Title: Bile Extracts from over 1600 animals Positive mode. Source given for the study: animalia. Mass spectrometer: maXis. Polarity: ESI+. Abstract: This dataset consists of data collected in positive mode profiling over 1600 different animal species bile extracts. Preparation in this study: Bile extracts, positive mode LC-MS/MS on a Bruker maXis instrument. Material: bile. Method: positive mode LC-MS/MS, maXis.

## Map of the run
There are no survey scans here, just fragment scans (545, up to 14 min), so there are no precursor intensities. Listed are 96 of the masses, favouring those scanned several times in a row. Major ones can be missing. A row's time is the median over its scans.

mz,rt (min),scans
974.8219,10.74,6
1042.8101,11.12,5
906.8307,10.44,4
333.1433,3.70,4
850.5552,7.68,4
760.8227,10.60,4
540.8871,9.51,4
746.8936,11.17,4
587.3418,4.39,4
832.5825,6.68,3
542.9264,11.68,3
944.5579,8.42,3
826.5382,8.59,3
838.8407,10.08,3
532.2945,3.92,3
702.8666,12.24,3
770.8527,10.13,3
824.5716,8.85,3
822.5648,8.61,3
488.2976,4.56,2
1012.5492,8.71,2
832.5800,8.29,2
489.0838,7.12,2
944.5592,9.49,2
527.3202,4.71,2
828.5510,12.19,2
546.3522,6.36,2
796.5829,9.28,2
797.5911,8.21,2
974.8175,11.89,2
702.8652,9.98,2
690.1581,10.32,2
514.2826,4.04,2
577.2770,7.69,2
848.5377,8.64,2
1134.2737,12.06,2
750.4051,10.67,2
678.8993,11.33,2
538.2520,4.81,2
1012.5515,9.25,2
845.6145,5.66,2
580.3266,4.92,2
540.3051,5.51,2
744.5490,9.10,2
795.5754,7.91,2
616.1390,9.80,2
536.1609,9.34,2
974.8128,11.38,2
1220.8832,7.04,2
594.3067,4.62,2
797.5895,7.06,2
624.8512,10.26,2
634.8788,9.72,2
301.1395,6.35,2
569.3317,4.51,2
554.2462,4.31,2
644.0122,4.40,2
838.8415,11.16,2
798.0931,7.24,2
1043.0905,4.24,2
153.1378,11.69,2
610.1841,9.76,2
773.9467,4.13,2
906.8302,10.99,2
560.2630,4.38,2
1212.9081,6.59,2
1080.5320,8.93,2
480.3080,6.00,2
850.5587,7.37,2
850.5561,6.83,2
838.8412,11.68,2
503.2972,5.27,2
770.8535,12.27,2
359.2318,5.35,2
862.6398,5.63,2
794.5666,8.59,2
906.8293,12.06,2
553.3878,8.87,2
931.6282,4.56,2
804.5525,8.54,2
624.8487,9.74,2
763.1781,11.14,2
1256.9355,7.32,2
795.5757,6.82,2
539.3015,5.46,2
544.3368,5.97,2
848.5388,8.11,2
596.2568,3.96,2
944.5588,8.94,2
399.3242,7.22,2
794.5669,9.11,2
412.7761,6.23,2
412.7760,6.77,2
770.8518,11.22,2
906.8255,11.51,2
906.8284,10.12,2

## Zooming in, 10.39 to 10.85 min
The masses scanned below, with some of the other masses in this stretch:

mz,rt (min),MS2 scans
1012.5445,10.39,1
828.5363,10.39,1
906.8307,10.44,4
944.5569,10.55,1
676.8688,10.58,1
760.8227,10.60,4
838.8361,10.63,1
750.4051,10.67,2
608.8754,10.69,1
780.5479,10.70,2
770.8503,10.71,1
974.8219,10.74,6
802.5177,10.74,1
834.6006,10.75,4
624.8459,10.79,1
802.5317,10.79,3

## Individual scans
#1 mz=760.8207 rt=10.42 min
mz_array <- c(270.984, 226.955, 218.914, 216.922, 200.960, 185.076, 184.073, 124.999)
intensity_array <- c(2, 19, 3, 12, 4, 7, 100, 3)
Probably not a sample metabolite as such: salt cluster ion, C10H10O20ClNa12+. This scan alone may not settle the call.

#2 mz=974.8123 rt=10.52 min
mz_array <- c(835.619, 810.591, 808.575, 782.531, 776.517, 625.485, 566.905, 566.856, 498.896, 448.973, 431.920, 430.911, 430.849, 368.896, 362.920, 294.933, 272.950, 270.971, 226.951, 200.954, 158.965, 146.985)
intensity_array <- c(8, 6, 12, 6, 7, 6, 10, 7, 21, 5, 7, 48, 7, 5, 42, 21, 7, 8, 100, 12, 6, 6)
Tentative composition C63H108NO6+. This scan alone may not settle the call. Much of the strong signal is not assigned to this ion.

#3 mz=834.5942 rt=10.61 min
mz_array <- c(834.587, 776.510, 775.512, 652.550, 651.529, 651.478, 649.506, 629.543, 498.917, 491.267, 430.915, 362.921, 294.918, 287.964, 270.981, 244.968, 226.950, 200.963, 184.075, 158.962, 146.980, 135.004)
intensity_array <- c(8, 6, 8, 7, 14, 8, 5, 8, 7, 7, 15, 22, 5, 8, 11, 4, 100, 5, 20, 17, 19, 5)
Tentative composition C48H85NO8P+. This scan alone may not settle the call. Much of the strong signal is not assigned to this ion.

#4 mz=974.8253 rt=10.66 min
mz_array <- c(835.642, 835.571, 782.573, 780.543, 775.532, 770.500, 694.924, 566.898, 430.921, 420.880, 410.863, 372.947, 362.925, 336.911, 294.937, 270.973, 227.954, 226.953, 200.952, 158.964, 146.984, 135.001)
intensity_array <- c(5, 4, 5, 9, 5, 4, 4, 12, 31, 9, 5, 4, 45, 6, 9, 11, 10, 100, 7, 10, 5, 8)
Tentative composition C63H108NO6+. This scan alone may not settle the call. Much of the strong signal is not assigned to this ion.

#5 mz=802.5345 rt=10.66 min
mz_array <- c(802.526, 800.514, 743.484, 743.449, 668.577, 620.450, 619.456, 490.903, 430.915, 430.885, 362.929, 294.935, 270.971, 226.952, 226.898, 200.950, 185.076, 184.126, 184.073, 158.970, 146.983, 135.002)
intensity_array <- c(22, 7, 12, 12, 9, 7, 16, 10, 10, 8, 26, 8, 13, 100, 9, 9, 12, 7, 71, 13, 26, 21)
Composition C44H78NNaO8P+; not identified further. This ion alone may not settle the call.

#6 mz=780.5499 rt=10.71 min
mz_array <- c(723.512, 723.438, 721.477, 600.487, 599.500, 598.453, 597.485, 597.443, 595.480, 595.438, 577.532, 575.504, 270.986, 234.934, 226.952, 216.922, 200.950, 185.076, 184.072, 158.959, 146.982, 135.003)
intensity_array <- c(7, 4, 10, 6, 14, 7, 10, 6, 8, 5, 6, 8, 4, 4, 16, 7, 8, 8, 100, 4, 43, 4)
Ion C44H79NO8P+, likely [M+H]+ of C44H78NO8P; structure open. Likely class: Glycerophospholipids.
Peaks:
  721.477: C41H70O8P+ (C3H9N lost)
  597.443: C31H66O8P+ (C13H13N lost)
  595.438: C31H64O8P+ (C13H15N lost)
  575.504: C37H67O4+

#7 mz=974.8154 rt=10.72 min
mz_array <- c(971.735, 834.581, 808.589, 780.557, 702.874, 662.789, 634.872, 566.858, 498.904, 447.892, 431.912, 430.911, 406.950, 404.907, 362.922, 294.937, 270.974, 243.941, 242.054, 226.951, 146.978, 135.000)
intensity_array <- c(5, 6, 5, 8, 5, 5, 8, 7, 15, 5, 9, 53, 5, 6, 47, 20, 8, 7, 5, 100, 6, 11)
Likely salt cluster ion.

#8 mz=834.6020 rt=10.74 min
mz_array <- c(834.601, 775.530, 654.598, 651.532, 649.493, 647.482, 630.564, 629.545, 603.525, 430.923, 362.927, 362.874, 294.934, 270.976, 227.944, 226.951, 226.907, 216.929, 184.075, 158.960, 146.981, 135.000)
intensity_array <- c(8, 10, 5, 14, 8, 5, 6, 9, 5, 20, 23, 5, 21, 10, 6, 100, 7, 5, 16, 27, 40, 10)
Tentative composition C48H85NO8P+. This scan alone may not settle the call. Much of the strong signal is not assigned to this ion.

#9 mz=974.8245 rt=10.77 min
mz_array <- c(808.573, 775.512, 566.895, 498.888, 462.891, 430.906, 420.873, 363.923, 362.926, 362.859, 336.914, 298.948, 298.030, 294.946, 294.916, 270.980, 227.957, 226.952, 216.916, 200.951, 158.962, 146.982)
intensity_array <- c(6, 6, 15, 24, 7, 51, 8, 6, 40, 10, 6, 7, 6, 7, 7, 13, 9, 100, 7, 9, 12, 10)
Tentative composition C63H108NO6+. This scan alone may not settle the call. Much of the strong signal is not assigned to this ion.

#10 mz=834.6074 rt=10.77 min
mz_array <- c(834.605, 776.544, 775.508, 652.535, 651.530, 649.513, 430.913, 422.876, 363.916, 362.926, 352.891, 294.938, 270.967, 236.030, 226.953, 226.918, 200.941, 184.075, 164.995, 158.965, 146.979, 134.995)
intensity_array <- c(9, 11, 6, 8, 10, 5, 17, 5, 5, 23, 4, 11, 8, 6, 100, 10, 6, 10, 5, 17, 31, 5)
Tentative composition C48H85NO8P+. This scan alone may not settle the call. Much of the strong signal is not assigned to this ion.

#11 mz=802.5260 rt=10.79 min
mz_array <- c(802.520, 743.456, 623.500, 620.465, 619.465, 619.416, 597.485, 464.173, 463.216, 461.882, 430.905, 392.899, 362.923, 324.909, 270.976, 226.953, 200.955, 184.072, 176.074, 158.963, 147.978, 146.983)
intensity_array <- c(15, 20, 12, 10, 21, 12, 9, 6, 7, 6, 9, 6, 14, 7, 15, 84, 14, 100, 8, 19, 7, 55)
Tentative composition C44H78NNaO8P+. Likely class: Glycerophospholipids. This scan alone may not settle the call.
Peaks:
  743.456: C41H69NaO8P+ (C3H9N lost)
  200.955: C4H3NaO6P+

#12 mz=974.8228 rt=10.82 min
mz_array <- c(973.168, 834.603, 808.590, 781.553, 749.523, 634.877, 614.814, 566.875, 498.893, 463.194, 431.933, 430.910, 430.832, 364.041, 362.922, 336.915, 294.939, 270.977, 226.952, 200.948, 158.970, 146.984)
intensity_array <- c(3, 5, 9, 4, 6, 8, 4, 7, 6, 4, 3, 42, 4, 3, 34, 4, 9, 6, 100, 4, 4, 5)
Probably not a sample metabolite as such: salt cluster ion, C14H14O28Na15+.

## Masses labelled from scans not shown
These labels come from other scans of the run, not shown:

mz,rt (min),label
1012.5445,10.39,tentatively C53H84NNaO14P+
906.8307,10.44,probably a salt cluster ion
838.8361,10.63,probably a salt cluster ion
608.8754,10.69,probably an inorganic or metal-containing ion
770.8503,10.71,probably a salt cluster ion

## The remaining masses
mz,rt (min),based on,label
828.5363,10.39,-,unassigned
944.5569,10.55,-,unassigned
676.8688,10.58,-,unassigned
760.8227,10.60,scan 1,probably a salt cluster ion
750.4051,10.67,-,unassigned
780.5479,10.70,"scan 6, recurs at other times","probably C44H78NO8P [M+H]+ (perhaps background, or a peak's tail)"
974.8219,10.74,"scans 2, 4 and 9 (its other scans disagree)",tentatively C63H108NO6+ (the spectrum may be mixed)
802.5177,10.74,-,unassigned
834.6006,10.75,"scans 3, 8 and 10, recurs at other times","tentatively C48H85NO8P+ (the spectrum may be mixed) (perhaps background, or a peak's tail)"
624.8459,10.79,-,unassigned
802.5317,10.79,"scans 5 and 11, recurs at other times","probably C44H78NNaO8P+ (perhaps background, or a peak's tail)"